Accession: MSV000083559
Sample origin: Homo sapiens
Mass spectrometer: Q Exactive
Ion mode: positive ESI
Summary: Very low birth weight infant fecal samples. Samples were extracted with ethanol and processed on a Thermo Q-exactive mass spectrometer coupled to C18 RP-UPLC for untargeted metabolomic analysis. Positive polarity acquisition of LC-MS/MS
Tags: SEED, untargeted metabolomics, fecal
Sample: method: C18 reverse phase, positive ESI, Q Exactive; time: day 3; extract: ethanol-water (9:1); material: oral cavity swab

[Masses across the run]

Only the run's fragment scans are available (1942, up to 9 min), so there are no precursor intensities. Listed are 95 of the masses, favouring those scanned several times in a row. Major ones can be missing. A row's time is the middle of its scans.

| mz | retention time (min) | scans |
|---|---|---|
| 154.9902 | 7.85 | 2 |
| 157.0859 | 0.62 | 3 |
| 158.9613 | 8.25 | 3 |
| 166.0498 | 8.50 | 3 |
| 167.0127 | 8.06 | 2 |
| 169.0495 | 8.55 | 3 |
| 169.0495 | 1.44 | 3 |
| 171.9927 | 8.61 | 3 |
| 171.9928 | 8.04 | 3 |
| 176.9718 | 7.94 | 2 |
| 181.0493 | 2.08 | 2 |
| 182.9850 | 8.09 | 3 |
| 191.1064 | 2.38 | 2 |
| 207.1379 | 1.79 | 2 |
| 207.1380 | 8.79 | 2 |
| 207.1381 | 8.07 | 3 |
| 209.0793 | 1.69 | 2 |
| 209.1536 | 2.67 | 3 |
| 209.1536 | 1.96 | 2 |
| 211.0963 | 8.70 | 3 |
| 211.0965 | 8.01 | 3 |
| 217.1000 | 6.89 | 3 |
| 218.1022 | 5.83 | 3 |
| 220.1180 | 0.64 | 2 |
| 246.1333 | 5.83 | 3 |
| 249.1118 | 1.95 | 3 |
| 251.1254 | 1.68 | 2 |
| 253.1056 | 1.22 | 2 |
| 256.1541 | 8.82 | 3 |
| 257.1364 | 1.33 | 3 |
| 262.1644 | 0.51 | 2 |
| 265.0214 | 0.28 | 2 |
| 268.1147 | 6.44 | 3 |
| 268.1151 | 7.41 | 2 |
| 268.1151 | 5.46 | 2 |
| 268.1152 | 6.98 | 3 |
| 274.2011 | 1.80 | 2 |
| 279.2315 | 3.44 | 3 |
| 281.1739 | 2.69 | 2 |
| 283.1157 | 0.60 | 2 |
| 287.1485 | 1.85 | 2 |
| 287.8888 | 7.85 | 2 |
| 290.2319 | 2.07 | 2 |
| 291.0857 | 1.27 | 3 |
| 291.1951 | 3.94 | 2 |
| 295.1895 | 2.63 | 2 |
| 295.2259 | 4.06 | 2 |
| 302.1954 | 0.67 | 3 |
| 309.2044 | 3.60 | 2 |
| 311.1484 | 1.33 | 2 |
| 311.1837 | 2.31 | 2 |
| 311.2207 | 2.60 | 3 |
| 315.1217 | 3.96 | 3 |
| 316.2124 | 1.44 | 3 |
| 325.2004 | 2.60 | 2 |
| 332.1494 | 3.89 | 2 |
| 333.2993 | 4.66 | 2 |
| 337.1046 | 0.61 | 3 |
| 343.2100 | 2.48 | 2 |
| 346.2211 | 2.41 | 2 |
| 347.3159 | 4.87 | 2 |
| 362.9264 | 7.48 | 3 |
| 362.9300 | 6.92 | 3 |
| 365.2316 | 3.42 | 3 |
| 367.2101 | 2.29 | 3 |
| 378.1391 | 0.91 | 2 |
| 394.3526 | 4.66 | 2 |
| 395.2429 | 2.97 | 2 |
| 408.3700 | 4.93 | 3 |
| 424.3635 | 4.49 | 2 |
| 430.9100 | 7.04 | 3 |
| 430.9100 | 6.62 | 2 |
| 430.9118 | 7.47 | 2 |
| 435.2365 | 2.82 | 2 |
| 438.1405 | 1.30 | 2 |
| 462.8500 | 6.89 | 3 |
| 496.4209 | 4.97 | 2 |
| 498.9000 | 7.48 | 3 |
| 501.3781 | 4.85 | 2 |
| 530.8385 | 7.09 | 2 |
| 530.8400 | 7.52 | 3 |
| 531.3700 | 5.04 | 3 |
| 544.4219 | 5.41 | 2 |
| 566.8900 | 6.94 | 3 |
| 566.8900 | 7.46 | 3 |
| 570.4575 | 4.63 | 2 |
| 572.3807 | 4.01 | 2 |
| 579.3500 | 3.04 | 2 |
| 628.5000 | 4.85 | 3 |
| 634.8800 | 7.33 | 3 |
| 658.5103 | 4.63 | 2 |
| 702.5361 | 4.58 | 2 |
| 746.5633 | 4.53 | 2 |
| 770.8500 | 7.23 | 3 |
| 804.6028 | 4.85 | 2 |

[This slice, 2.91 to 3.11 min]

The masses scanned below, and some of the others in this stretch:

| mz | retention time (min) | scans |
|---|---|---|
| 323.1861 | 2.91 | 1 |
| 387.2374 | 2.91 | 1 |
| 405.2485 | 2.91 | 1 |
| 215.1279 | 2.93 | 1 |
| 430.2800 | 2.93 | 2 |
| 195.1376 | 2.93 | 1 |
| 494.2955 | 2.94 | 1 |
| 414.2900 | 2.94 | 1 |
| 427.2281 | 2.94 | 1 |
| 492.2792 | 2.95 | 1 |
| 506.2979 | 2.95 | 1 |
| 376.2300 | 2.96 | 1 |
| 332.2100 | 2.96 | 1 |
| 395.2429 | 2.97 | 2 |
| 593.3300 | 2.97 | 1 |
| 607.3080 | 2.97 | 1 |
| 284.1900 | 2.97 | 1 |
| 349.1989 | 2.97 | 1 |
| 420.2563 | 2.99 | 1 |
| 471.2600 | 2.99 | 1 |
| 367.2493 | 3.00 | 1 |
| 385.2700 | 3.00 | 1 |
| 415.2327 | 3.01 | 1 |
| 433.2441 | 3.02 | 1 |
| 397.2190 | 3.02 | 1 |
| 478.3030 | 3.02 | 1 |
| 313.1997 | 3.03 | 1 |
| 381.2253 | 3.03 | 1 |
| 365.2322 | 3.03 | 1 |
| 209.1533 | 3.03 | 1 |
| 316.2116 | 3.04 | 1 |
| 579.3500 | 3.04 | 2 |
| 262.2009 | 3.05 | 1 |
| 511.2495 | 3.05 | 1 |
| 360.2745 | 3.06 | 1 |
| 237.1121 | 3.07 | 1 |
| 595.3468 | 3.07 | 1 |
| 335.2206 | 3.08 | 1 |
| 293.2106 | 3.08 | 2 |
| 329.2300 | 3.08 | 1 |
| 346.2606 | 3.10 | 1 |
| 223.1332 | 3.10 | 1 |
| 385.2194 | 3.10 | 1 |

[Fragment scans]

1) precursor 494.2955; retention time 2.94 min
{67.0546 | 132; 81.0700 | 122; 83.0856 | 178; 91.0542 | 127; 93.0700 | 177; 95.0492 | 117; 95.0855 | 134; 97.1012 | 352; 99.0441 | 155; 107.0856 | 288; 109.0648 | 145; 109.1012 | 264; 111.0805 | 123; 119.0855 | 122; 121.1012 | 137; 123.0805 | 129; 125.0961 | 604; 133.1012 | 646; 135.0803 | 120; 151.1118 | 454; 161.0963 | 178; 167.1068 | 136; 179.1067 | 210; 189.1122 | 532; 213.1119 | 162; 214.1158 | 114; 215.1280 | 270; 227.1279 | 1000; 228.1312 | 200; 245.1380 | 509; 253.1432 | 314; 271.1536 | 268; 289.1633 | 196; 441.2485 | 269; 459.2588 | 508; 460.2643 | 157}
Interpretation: Best ion formula, uncertain: C23H44NO10+.
Fragment ions:
- 67.0546: C5H7+
- 81.0700: C6H9+
- 83.0856: C6H11+
- 91.0542: C7H7+
- 93.0700: C7H9+
- 95.0492: C6H7O+
- 95.0855: C7H11+
- 97.1012: C7H13+
- 99.0441: C5H7O2+
- 107.0856: C8H11+
- 109.0648: C7H9O+
- 109.1012: C8H13+
- 111.0805: C7H11O+
- 119.0855: C9H11+
- 133.1012: C10H13+
- 151.1118: C10H15O+
- 161.0963: C11H13O+
- 167.1068: C10H15O2+
- 179.1067: C11H15O2+
- 189.1122: C9H17O4+
- 213.1119: C11H17O4+
- 215.1280: C11H19O4+
- 227.1279: C12H19O4+
- 245.1380: C12H21O5+
- 253.1432: C14H21O4+
- 271.1536: C14H23O5+
- 289.1633: C14H25O6+
- 441.2485: C23H37O8+ loss of 2 H2O + NH3
- 459.2588: C23H39O9+ loss of H2O + NH3

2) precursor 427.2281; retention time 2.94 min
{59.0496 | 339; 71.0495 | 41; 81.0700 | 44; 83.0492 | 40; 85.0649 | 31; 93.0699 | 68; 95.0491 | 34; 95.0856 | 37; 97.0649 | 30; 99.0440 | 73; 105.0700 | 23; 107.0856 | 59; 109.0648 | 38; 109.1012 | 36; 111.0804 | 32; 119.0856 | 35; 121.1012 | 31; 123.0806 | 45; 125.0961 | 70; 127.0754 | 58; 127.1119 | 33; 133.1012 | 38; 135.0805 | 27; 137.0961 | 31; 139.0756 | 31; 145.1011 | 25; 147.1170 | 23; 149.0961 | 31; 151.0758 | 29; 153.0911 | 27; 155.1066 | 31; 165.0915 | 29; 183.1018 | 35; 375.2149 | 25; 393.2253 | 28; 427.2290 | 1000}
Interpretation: Ion C20H36NaO8+, likely [M+Na]+ of C20H36O8; structure open.
Fragment ions:
- 59.0496: C3H7O+
- 71.0495: C4H7O+
- 81.0700: C6H9+
- 83.0492: C5H7O+
- 85.0649: C5H9O+
- 93.0699: C7H9+
- 95.0491: C6H7O+
- 95.0856: C7H11+
- 97.0649: C6H9O+
- 99.0440: C5H7O2+
- 105.0700: C8H9+
- 107.0856: C8H11+
- 109.0648: C7H9O+
- 109.1012: C8H13+
- 111.0804: C7H11O+
- 119.0856: C9H11+
- 127.0754: C7H11O2+
- 127.1119: C8H15O+
- 133.1012: C10H13+
- 137.0961: C9H13O+
- 139.0756: C8H11O2+
- 145.1011: C11H13+
- 147.1170: C11H15+
- 149.0961: C10H13O+
- 151.0758: C9H11O2+
- 153.0911: C9H13O2+
- 155.1066: C9H15O2+
- 165.0915: C10H13O2+
- 183.1018: C10H15O3+
- 427.2290: C20H36NaO8+ precursor

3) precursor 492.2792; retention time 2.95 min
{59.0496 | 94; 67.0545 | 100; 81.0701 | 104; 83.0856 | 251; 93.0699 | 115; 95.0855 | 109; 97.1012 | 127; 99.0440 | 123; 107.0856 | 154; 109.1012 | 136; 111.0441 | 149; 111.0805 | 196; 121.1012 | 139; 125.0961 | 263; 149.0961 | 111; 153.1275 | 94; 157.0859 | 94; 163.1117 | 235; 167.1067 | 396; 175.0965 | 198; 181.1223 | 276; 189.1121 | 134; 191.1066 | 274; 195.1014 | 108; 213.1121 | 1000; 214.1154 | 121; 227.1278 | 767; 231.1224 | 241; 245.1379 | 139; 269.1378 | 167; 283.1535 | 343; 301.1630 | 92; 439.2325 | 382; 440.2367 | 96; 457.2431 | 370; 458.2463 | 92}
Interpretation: Best ion formula, uncertain: C23H42NO10+.
Fragment ions:
- 59.0496: C3H7O+
- 67.0545: C5H7+
- 81.0701: C6H9+
- 83.0856: C6H11+
- 93.0699: C7H9+
- 95.0855: C7H11+
- 97.1012: C7H13+
- 99.0440: C5H7O2+
- 107.0856: C8H11+
- 109.1012: C8H13+
- 111.0441: C6H7O2+
- 111.0805: C7H11O+
- 149.0961: C10H13O+
- 153.1275: C10H17O+
- 157.0859: C8H13O3+
- 163.1117: C11H15O+
- 167.1067: C10H15O2+
- 175.0965: C8H15O4+
- 181.1223: C11H17O2+
- 189.1121: C9H17O4+
- 191.1066: C12H15O2+
- 195.1014: C11H15O3+
- 213.1121: C11H17O4+
- 227.1278: C12H19O4+
- 231.1224: C11H19O5+
- 245.1379: C12H21O5+
- 269.1378: C14H21O5+
- 283.1535: C15H23O5+
- 301.1630: C15H25O6+ loss of C8H17NO4
- 439.2325: C23H35O8+ loss of 2 H2O + NH3
- 457.2431: C23H37O9+ loss of H2O + NH3

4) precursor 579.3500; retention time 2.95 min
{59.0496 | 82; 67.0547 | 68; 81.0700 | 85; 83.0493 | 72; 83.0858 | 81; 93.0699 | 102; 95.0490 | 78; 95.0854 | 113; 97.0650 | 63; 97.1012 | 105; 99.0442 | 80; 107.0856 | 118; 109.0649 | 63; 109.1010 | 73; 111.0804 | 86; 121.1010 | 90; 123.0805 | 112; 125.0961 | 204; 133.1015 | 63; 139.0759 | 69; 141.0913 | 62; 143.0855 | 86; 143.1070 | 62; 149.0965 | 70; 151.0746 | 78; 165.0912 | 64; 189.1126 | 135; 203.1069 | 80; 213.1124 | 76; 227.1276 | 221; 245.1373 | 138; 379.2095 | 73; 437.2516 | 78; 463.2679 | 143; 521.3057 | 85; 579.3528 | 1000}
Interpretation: Small ions: 149.0965 C10H13O+, 143.1070 C8H15O2+, 143.0855 C11H11+, 141.0913 C8H13O2+, 139.0759 C8H11O2+, 133.1015 C10H13+, 111.0804 C7H11O+, 109.1010 C8H13+, 109.0649 C7H9O+, 107.0856 C8H11+, 99.0442 C5H7O2+, 97.1012 C7H13+, 97.0650 C6H9O+, 95.0854 C7H11+, 93.0699 C7H9+, 83.0858 C6H11+, 83.0493 C5H7O+, 81.0700 C6H9+, 67.0547 C5H7+, 59.0496 C3H7O+. Formula candidates: C30H52NaO9+, score 0.23; C32H51O9+, score 0.10.

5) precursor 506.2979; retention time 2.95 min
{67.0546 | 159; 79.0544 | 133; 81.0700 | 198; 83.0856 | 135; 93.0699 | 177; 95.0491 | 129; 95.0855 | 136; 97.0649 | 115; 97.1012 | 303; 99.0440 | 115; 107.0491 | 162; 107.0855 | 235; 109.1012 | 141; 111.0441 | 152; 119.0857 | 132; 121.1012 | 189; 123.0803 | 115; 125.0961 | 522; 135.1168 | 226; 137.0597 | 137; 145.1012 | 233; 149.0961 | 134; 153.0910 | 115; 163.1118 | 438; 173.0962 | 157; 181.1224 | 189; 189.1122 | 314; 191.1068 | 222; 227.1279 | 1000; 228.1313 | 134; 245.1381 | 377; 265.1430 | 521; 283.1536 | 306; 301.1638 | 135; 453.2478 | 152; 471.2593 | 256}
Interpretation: Best ion formula, uncertain: C24H44NO10+.
Fragment ions:
- 67.0546: C5H7+
- 79.0544: C6H7+
- 81.0700: C6H9+
- 83.0856: C6H11+
- 93.0699: C7H9+
- 95.0491: C6H7O+
- 95.0855: C7H11+
- 97.0649: C6H9O+
- 97.1012: C7H13+
- 99.0440: C5H7O2+
- 107.0491: C7H7O+
- 107.0855: C8H11+
- 109.1012: C8H13+
- 111.0441: C6H7O2+
- 119.0857: C9H11+
- 135.1168: C10H15+
- 137.0597: C8H9O2+
- 145.1012: C11H13+
- 149.0961: C10H13O+
- 153.0910: C9H13O2+
- 163.1118: C11H15O+
- 173.0962: C12H13O+
- 181.1224: C11H17O2+
- 189.1122: C9H17O4+
- 191.1068: C12H15O2+
- 227.1279: C12H19O4+
- 245.1381: C12H21O5+
- 265.1430: C15H21O4+
- 283.1536: C15H23O5+
- 301.1638: C15H25O6+
- 453.2478: C24H37O8+ loss of 2 H2O + NH3
- 471.2593: C24H39O9+ loss of H2O + NH3

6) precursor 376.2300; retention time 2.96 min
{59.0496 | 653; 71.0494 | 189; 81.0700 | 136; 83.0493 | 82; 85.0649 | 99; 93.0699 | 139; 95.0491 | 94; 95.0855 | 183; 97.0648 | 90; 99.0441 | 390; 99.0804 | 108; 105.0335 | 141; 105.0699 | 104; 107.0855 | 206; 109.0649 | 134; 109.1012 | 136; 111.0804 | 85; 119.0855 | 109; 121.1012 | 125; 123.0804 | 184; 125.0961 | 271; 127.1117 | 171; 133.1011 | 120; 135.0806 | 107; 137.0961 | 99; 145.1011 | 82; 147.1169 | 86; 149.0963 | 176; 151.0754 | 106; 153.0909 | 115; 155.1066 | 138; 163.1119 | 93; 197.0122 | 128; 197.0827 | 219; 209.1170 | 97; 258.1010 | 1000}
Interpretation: Small ions: 163.1119 C11H15O+, 149.0963 C10H13O+, 147.1169 C11H15+, 145.1011 C11H13+, 137.0961 C9H13O+, 133.1011 C10H13+, 127.1117 C8H15O+, 119.0855 C9H11+, 111.0804 C7H11O+, 109.1012 C8H13+, 109.0649 C7H9O+, 107.0855 C8H11+, 105.0699 C8H9+, 99.0804 C6H11O+, 99.0441 C5H7O2+, 97.0648 C6H9O+, 95.0855 C7H11+, 95.0491 C6H7O+, 93.0699 C7H9+, 85.0649 C5H9O+, 83.0493 C5H7O+, 81.0700 C6H9+, 71.0494 C4H7O+, 59.0496 C3H7O+.

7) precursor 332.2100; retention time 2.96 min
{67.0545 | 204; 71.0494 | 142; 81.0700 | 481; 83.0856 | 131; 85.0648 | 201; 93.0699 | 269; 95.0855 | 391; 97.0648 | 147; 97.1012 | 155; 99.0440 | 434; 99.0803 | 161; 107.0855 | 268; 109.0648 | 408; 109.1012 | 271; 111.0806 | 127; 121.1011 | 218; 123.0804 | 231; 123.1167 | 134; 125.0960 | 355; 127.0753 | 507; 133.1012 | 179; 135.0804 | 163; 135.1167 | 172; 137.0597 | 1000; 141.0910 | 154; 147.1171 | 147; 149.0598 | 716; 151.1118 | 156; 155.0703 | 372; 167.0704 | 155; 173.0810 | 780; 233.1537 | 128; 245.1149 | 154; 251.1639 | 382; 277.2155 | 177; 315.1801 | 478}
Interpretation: Small ions: 151.1118 C10H15O+, 147.1171 C11H15+, 141.0910 C8H13O2+, 135.1167 C10H15+, 133.1012 C10H13+, 123.1167 C9H15+, 111.0806 C7H11O+, 109.1012 C8H13+, 109.0648 C7H9O+, 107.0855 C8H11+, 99.0440 C5H7O2+, 97.1012 C7H13+, 97.0648 C6H9O+, 95.0855 C7H11+, 93.0699 C7H9+, 85.0648 C5H9O+, 83.0856 C6H11+, 81.0700 C6H9+, 71.0494 C4H7O+, 67.0545 C5H7+.

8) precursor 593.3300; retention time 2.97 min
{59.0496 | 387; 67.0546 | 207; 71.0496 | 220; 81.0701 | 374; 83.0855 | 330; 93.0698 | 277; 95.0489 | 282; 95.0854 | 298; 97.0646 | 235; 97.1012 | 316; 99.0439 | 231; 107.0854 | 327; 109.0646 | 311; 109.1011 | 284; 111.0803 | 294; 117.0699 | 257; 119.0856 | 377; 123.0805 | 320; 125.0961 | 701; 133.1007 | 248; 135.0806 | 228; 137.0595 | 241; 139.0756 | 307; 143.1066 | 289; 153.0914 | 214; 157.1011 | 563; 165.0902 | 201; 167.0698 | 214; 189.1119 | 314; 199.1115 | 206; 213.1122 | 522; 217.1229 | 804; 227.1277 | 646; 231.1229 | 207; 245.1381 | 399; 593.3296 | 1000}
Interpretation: Best ion formula, uncertain: C30H50NaO10+. Another ion of the same compound would help confirm this.
Fragment ions:
- 59.0496: C3H7O+
- 67.0546: C5H7+
- 71.0496: C4H7O+
- 81.0701: C6H9+
- 83.0855: C6H11+
- 93.0698: C7H9+
- 95.0489: C6H7O+
- 95.0854: C7H11+
- 97.0646: C6H9O+
- 97.1012: C7H13+
- 99.0439: C5H7O2+
- 107.0854: C8H11+
- 109.0646: C7H9O+
- 109.1011: C8H13+
- 111.0803: C7H11O+
- 117.0699: C9H9+
- 119.0856: C9H11+
- 133.1007: C10H13+
- 137.0595: C8H9O2+
- 139.0756: C8H11O2+
- 143.1066: C8H15O2+
- 153.0914: C9H13O2+
- 157.1011: C12H13+
- 165.0902: C10H13O2+
- 167.0698: C9H11O3+
- 189.1119: C9H17O4+
- 199.1115: C14H15O+
- 213.1122: C11H17O4+
- 217.1229: C14H17O2+
- 227.1277: C12H19O4+
- 231.1229: C11H19O5+
- 245.1381: C12H21O5+
- 593.3296: C30H50NaO10+ precursor

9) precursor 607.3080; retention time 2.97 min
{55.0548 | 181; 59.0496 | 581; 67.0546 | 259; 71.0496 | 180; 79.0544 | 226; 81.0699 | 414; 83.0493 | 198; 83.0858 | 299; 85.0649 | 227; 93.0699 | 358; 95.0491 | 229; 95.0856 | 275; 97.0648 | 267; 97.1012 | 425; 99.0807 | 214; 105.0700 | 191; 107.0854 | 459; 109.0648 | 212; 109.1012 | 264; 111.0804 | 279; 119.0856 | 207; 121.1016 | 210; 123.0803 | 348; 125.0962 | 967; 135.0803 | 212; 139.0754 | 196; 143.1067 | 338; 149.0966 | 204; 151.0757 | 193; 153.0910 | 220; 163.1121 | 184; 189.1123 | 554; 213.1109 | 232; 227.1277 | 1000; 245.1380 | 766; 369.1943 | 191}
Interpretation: Small ions: 163.1121 C11H15O+, 149.0966 C10H13O+, 143.1067 C8H15O2+, 119.0856 C9H11+, 109.1012 C8H13+, 109.0648 C7H9O+, 107.0854 C8H11+, 105.0700 C8H9+, 99.0807 C6H11O+, 97.1012 C7H13+, 97.0648 C6H9O+, 95.0856 C7H11+, 95.0491 C6H7O+, 93.0699 C7H9+, 85.0649 C5H9O+, 83.0858 C6H11+, 83.0493 C5H7O+, 81.0699 C6H9+, 79.0544 C6H7+, 71.0496 C4H7O+, 67.0546 C5H7+, 59.0496 C3H7O+, 55.0548 C4H7+. Formula candidates: C27H47N2O13+, score 0.17; C32H47O11+, score 0.12; C30H48NaO11+, score 0.09.

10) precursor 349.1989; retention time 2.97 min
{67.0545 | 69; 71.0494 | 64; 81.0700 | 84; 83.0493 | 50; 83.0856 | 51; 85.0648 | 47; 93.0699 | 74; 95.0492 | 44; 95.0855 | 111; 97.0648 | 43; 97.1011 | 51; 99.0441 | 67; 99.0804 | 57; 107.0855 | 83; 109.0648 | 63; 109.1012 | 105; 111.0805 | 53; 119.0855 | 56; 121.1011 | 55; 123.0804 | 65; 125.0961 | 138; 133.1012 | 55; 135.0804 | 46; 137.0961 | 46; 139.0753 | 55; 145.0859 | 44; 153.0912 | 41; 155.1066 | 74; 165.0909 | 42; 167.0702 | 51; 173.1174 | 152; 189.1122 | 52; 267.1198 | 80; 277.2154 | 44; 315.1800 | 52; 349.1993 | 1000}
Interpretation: Best ion formula, uncertain: C18H30NaO5+.
Fragment ions:
- 67.0545: C5H7+
- 71.0494: C4H7O+
- 81.0700: C6H9+
- 83.0493: C5H7O+
- 83.0856: C6H11+
- 85.0648: C5H9O+
- 93.0699: C7H9+
- 95.0492: C6H7O+
- 95.0855: C7H11+
- 97.0648: C6H9O+
- 97.1011: C7H13+
- 99.0441: C5H7O2+
- 99.0804: C6H11O+
- 107.0855: C8H11+
- 109.0648: C7H9O+
- 109.1012: C8H13+
- 111.0805: C7H11O+
- 119.0855: C9H11+
- 133.1012: C10H13+
- 137.0961: C9H13O+
- 139.0753: C8H11O2+
- 145.0859: C7H13O3+
- 153.0912: C9H13O2+ loss of C9H17NaO3
- 155.1066: C9H15O2+ loss of C9H15NaO3
- 165.0909: C10H13O2+ loss of C8H17NaO3
- 167.0702: C9H11O3+ loss of C9H19NaO2
- 173.1174: C9H17O3+ loss of C9H13NaO2
- 189.1122: C9H17O4+ loss of C9H13NaO
- 267.1198: C12H20NaO5+ loss of C6H10
- 349.1993: C18H30NaO5+ precursor

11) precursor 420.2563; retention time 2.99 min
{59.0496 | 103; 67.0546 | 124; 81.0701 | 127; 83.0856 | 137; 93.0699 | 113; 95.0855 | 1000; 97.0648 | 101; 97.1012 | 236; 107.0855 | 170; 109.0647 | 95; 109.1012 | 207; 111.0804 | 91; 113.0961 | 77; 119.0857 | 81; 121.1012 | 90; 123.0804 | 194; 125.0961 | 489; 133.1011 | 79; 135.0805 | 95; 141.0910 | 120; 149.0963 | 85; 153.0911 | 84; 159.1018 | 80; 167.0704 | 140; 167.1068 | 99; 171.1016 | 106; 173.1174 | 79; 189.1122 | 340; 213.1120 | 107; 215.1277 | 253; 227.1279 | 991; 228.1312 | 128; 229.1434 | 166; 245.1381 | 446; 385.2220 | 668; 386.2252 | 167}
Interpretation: Best ion formula, uncertain: C20H38NO8+.
Fragment ions:
- 59.0496: C3H7O+
- 67.0546: C5H7+
- 81.0701: C6H9+
- 83.0856: C6H11+
- 93.0699: C7H9+
- 95.0855: C7H11+
- 97.0648: C6H9O+
- 97.1012: C7H13+
- 107.0855: C8H11+
- 109.0647: C7H9O+
- 109.1012: C8H13+
- 111.0804: C7H11O+
- 113.0961: C7H13O+
- 119.0857: C9H11+
- 133.1011: C10H13+
- 141.0910: C8H13O2+
- 149.0963: C10H13O+
- 153.0911: C9H13O2+
- 159.1018: C8H15O3+
- 167.0704: C9H11O3+
- 167.1068: C10H15O2+
- 171.1016: C9H15O3+
- 173.1174: C9H17O3+
- 189.1122: C9H17O4+
- 213.1120: C11H17O4+
- 215.1277: C11H19O4+
- 227.1279: C12H19O4+ loss of C8H19NO4
- 229.1434: C12H21O4+ loss of C8H17NO4
- 245.1381: C12H21O5+ loss of C8H17NO3
- 385.2220: C20H33O7+ loss of H2O + NH3

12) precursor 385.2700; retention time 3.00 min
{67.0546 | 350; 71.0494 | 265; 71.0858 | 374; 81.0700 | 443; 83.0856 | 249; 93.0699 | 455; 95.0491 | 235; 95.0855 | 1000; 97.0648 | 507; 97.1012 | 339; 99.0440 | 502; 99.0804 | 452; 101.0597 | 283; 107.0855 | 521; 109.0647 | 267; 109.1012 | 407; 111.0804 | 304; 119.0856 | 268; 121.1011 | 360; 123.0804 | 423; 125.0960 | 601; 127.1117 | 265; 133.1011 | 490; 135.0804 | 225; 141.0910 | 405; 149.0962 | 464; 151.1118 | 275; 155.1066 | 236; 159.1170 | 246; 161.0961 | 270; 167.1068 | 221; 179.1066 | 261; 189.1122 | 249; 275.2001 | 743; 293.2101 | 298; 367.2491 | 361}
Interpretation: Best ion formula, uncertain: C20H37N2O5+. Another ion of the same compound would help confirm this.
Fragment ions:
- 67.0546: C5H7+
- 71.0494: C4H7O+
- 71.0858: C5H11+
- 81.0700: C6H9+
- 83.0856: C6H11+
- 93.0699: C7H9+
- 95.0491: C6H7O+
- 95.0855: C7H11+
- 97.0648: C6H9O+
- 97.1012: C7H13+
- 99.0440: C5H7O2+
- 99.0804: C6H11O+
- 101.0597: C5H9O2+
- 107.0855: C8H11+
- 109.0647: C7H9O+
- 109.1012: C8H13+
- 111.0804: C7H11O+
- 119.0856: C9H11+
- 127.1117: C8H15O+
- 133.1011: C10H13+
- 141.0910: C8H13O2+
- 149.0962: C10H13O+
- 151.1118: C10H15O+
- 155.1066: C9H15O2+
- 159.1170: C12H15+
- 161.0961: C11H13O+
- 167.1068: C10H15O2+
- 179.1066: C11H15O2+
- 189.1122: C9H17O4+ loss of C11H20N2O
- 275.2001: C18H27O2+
- 293.2101: C18H29O3+ loss of C2H8N2O2

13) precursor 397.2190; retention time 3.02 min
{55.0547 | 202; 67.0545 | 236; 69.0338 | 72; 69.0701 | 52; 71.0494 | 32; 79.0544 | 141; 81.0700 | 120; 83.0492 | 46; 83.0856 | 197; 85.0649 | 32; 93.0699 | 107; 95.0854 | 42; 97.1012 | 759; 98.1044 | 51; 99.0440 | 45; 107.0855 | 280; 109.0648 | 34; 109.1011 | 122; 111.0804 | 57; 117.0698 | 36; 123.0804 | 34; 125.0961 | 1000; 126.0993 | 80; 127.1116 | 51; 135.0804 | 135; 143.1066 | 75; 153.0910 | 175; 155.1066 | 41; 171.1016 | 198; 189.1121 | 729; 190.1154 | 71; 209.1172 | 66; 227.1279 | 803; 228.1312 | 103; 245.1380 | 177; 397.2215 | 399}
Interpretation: Best ion formula, uncertain: C16H33N2O9+. May be an in-source fragment.
Fragment ions:
- 55.0547: C4H7+
- 67.0545: C5H7+
- 69.0338: C4H5O+
- 69.0701: C5H9+
- 79.0544: C6H7+
- 81.0700: C6H9+
- 83.0492: C5H7O+
- 83.0856: C6H11+
- 93.0699: C7H9+
- 95.0854: C7H11+
- 97.1012: C7H13+
- 99.0440: C5H7O2+
- 107.0855: C8H11+
- 109.1011: C8H13+
- 111.0804: C7H11O+
- 127.1116: C8H15O+
- 143.1066: C8H15O2+
- 153.0910: C9H13O2+
- 155.1066: C9H15O2+
- 171.1016: C9H15O3+
- 189.1121: C9H17O4+
- 209.1172: C12H17O3+
- 245.1380: C12H21O5+ loss of C4H12N2O4
- 397.2215: C16H33N2O9+ precursor

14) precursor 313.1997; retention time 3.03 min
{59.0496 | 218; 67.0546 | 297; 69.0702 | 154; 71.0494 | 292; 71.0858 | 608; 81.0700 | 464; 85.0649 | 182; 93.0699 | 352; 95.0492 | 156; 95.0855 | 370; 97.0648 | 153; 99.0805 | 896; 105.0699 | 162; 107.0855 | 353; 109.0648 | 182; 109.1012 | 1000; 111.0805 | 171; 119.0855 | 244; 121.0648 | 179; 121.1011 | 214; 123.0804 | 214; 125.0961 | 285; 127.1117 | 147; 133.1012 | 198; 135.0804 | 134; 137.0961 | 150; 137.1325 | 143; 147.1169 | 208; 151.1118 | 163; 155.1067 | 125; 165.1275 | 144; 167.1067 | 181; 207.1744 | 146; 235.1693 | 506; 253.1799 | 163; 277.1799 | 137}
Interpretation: The ion is C17H29O5+. This scan alone may not settle the call.
Fragment ions:
- 59.0496: C3H7O+
- 67.0546: C5H7+
- 69.0702: C5H9+
- 71.0494: C4H7O+
- 71.0858: C5H11+
- 81.0700: C6H9+
- 85.0649: C5H9O+
- 93.0699: C7H9+
- 95.0492: C6H7O+
- 95.0855: C7H11+
- 97.0648: C6H9O+
- 99.0805: C6H11O+
- 105.0699: C8H9+
- 107.0855: C8H11+
- 109.0648: C7H9O+
- 109.1012: C8H13+
- 111.0805: C7H11O+
- 119.0855: C9H11+ loss of C8H18O5
- 121.0648: C8H9O+ loss of C9H20O4
- 127.1117: C8H15O+ loss of C9H14O4
- 133.1012: C10H13+ loss of C7H16O5
- 137.0961: C9H13O+ loss of C8H16O4
- 137.1325: C10H17+ loss of C7H12O5
- 147.1169: C11H15+ loss of C6H14O5
- 151.1118: C10H15O+ loss of C7H14O4
- 155.1067: C9H15O2+ loss of C8H14O3
- 165.1275: C11H17O+ loss of C6H12O4
- 167.1067: C10H15O2+ loss of C7H14O3
- 207.1744: C14H23O+ loss of C3H6O4
- 235.1693: C15H23O2+ loss of C2H6O3
- 253.1799: C15H25O3+ loss of C2H4O2
- 277.1799: C17H25O3+ loss of 2 H2O

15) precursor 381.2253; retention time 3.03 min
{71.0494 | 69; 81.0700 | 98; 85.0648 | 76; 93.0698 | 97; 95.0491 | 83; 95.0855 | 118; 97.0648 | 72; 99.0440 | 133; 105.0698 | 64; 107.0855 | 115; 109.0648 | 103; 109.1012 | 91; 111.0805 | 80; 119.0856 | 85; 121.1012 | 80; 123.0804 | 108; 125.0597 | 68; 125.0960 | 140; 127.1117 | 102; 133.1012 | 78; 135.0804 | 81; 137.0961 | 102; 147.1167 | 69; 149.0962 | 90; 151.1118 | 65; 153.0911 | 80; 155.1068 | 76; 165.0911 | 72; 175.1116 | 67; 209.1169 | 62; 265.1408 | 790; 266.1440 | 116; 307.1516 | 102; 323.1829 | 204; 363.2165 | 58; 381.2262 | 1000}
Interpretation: Best ion formula, uncertain: C21H33O6+. This scan alone may not settle the call.
Fragment ions:
- 71.0494: C4H7O+
- 81.0700: C6H9+
- 85.0648: C5H9O+
- 93.0698: C7H9+
- 95.0491: C6H7O+
- 95.0855: C7H11+
- 97.0648: C6H9O+
- 99.0440: C5H7O2+
- 105.0698: C8H9+
- 107.0855: C8H11+
- 109.0648: C7H9O+
- 109.1012: C8H13+
- 111.0805: C7H11O+
- 119.0856: C9H11+
- 125.0597: C7H9O2+
- 127.1117: C8H15O+
- 133.1012: C10H13+
- 137.0961: C9H13O+
- 147.1167: C11H15+
- 149.0962: C10H13O+
- 151.1118: C10H15O+
- 153.0911: C9H13O2+
- 155.1068: C9H15O2+
- 165.0911: C10H13O2+
- 175.1116: C12H15O+
- 209.1169: C12H17O3+ loss of C9H16O3
- 363.2165: C21H31O5+ loss of H2O
- 381.2262: C21H33O6+ precursor

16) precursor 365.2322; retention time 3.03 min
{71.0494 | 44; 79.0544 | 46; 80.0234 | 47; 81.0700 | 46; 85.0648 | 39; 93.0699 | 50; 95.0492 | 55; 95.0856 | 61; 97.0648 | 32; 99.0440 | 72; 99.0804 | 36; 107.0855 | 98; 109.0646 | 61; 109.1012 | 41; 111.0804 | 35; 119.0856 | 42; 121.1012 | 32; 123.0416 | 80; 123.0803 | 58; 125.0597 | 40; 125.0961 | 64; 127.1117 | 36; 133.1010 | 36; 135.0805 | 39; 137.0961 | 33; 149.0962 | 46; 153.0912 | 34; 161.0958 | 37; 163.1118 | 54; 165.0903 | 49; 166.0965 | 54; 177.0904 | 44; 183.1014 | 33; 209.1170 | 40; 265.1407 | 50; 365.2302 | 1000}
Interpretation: The ion is C21H33O5+. This scan alone may not settle the call.
Fragment ions:
- 71.0494: C4H7O+
- 79.0544: C6H7+
- 81.0700: C6H9+
- 85.0648: C5H9O+
- 93.0699: C7H9+
- 95.0492: C6H7O+
- 95.0856: C7H11+
- 97.0648: C6H9O+
- 99.0440: C5H7O2+
- 99.0804: C6H11O+
- 107.0855: C8H11+
- 109.0646: C7H9O+
- 109.1012: C8H13+
- 111.0804: C7H11O+
- 119.0856: C9H11+
- 125.0597: C7H9O2+
- 127.1117: C8H15O+
- 133.1010: C10H13+
- 137.0961: C9H13O+
- 149.0962: C10H13O+
- 153.0912: C9H13O2+
- 161.0958: C11H13O+
- 163.1118: C11H15O+
- 165.0903: C10H13O2+
- 177.0904: C11H13O2+ loss of C10H20O3
- 183.1014: C10H15O3+ loss of C11H18O2
- 209.1170: C12H17O3+ loss of C9H16O2
- 365.2302: C21H33O5+ precursor

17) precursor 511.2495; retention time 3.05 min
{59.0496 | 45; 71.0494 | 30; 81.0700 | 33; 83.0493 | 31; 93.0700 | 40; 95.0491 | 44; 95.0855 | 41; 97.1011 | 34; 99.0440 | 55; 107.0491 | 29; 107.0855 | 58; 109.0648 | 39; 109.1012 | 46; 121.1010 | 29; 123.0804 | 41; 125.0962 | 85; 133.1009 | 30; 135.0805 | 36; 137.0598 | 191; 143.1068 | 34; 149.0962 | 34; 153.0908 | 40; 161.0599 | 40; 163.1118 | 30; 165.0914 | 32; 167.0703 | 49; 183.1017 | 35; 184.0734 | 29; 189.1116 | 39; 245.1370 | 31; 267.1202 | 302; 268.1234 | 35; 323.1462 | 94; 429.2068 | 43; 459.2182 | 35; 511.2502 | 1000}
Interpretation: Best ion formula, uncertain: C24H40NaO10+.
Fragment ions:
- 59.0496: C3H7O+
- 71.0494: C4H7O+
- 81.0700: C6H9+
- 83.0493: C5H7O+
- 93.0700: C7H9+
- 95.0491: C6H7O+
- 95.0855: C7H11+
- 97.1011: C7H13+
- 99.0440: C5H7O2+
- 107.0491: C7H7O+
- 107.0855: C8H11+
- 109.0648: C7H9O+
- 109.1012: C8H13+
- 133.1009: C10H13+
- 137.0598: C8H9O2+
- 143.1068: C8H15O2+
- 149.0962: C10H13O+
- 153.0908: C9H13O2+
- 161.0599: C10H9O2+
- 163.1118: C11H15O+
- 165.0914: C10H13O2+
- 167.0703: C9H11O3+
- 183.1017: C10H15O3+
- 189.1116: C9H17O4+
- 245.1370: C10H22NaO5+
- 267.1202: C12H20NaO5+
- 323.1462: C15H24NaO6+ loss of C9H16O4
- 459.2182: C20H36NaO10+ loss of C4H4
- 511.2502: C24H40NaO10+ precursor

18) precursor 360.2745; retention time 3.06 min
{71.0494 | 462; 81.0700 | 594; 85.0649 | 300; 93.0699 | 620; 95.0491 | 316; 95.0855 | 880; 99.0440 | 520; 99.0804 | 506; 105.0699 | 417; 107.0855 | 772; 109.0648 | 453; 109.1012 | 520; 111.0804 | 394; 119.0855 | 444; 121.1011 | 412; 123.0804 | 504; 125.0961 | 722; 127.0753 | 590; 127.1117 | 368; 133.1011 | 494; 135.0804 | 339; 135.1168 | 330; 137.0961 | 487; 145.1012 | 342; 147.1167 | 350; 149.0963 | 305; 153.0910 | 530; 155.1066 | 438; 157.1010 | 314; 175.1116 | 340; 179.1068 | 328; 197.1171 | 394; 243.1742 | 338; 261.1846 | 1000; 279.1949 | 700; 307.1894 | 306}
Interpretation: The ion is C19H38NO5+. Likely class: Fatty Acyls. This scan alone may not settle the call.
Fragment ions:
- 71.0494: C4H7O+
- 81.0700: C6H9+
- 85.0649: C5H9O+
- 93.0699: C7H9+
- 95.0491: C6H7O+
- 95.0855: C7H11+
- 99.0440: C5H7O2+
- 99.0804: C6H11O+
- 105.0699: C8H9+
- 107.0855: C8H11+
- 109.0648: C7H9O+
- 109.1012: C8H13+
- 111.0804: C7H11O+
- 119.0855: C9H11+
- 127.0753: C7H11O2+
- 127.1117: C8H15O+
- 133.1011: C10H13+
- 135.1168: C10H15+
- 137.0961: C9H13O+
- 145.1012: C11H13+
- 147.1167: C11H15+
- 149.0963: C10H13O+
- 153.0910: C9H13O2+
- 155.1066: C9H15O2+
- 157.1010: C12H13+
- 175.1116: C12H15O+
- 179.1068: C11H15O2+
- 197.1171: C11H17O3+
- 243.1742: C17H23O+
- 261.1846: C17H25O2+
- 279.1949: C17H27O3+

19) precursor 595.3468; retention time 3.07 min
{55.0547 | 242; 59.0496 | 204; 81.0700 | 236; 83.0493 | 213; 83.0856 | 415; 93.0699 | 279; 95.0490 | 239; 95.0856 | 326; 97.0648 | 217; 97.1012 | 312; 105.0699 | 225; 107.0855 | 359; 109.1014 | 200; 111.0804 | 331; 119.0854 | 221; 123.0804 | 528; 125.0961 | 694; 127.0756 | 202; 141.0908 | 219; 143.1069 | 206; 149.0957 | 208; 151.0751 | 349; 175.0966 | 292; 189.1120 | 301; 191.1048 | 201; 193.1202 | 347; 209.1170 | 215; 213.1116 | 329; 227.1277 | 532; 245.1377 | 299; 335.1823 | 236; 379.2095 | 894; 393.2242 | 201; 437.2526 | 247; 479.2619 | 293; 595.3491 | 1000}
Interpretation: Best ion formula, uncertain: C30H52NaO10+. This scan alone may not settle the call.
Fragment ions:
- 55.0547: C4H7+
- 59.0496: C3H7O+
- 81.0700: C6H9+
- 83.0493: C5H7O+
- 83.0856: C6H11+
- 93.0699: C7H9+
- 95.0490: C6H7O+
- 95.0856: C7H11+
- 97.0648: C6H9O+
- 97.1012: C7H13+
- 105.0699: C8H9+
- 107.0855: C8H11+
- 109.1014: C8H13+
- 111.0804: C7H11O+
- 119.0854: C9H11+
- 127.0756: C7H11O2+
- 141.0908: C8H13O2+
- 143.1069: C8H15O2+
- 149.0957: C10H13O+
- 151.0751: C9H11O2+
- 175.0966: C8H15O4+
- 189.1120: C9H17O4+
- 191.1048: C10H16NaO2+
- 193.1202: C10H18NaO2+
- 209.1170: C12H17O3+
- 213.1116: C11H17O4+
- 227.1277: C12H19O4+
- 245.1377: C12H21O5+
- 335.1823: C17H28NaO5+
- 379.2095: C19H32NaO6+
- 393.2242: C20H34NaO6+
- 479.2619: C24H40NaO8+ loss of C6H12O2
- 595.3491: C30H52NaO10+ precursor

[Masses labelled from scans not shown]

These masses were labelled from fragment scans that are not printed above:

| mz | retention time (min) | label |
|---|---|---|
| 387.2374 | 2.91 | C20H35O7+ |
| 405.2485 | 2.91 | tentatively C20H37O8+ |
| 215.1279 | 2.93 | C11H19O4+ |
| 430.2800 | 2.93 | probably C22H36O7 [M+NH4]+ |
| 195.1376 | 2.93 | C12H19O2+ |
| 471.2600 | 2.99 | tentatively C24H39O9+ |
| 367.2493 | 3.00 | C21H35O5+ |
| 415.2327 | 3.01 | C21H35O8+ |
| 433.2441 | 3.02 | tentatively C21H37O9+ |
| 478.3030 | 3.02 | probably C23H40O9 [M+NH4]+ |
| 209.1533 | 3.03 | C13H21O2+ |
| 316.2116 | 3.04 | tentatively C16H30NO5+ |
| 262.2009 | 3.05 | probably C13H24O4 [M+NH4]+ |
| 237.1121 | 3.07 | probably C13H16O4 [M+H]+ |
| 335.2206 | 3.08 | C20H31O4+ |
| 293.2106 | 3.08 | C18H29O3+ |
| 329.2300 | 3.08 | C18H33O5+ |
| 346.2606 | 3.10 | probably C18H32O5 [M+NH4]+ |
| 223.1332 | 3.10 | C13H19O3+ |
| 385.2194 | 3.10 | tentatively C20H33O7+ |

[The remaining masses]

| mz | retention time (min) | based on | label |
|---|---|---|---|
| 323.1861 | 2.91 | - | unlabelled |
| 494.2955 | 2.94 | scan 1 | tentatively C23H44NO10+ |
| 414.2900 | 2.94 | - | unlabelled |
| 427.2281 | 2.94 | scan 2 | probably C20H36O8 [M+Na]+ |
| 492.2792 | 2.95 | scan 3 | tentatively C23H42NO10+ |
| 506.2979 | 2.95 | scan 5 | tentatively C24H44NO10+ |
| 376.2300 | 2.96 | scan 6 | unlabelled |
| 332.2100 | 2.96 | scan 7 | unlabelled |
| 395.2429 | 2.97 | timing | probably [M+H-H2O]+ of the molecule that gives 430.2800 (C22H36O7) |
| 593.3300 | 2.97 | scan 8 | tentatively C30H50NaO10+ |
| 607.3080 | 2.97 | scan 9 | unlabelled |
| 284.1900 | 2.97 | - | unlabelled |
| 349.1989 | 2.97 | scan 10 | tentatively C18H30NaO5+ |
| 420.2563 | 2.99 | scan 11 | tentatively C20H38NO8+ |
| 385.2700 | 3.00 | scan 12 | tentatively C20H37N2O5+ |
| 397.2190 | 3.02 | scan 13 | tentatively C16H33N2O9+ |
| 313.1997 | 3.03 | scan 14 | probably C17H29O5+ |
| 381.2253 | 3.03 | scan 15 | tentatively C21H33O6+ |
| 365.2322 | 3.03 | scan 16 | probably C21H33O5+ |
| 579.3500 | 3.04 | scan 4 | unlabelled |
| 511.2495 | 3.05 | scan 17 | tentatively C24H40NaO10+ |
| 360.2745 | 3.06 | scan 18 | probably C19H38NO5+ |
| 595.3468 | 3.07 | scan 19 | tentatively C30H52NaO10+ |

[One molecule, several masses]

- At 2.93 min, 2 masses probably come from one molecule, C22H36O7: 430.2800 [M+NH4]+ and 395.2429 [M+H-H2O]+.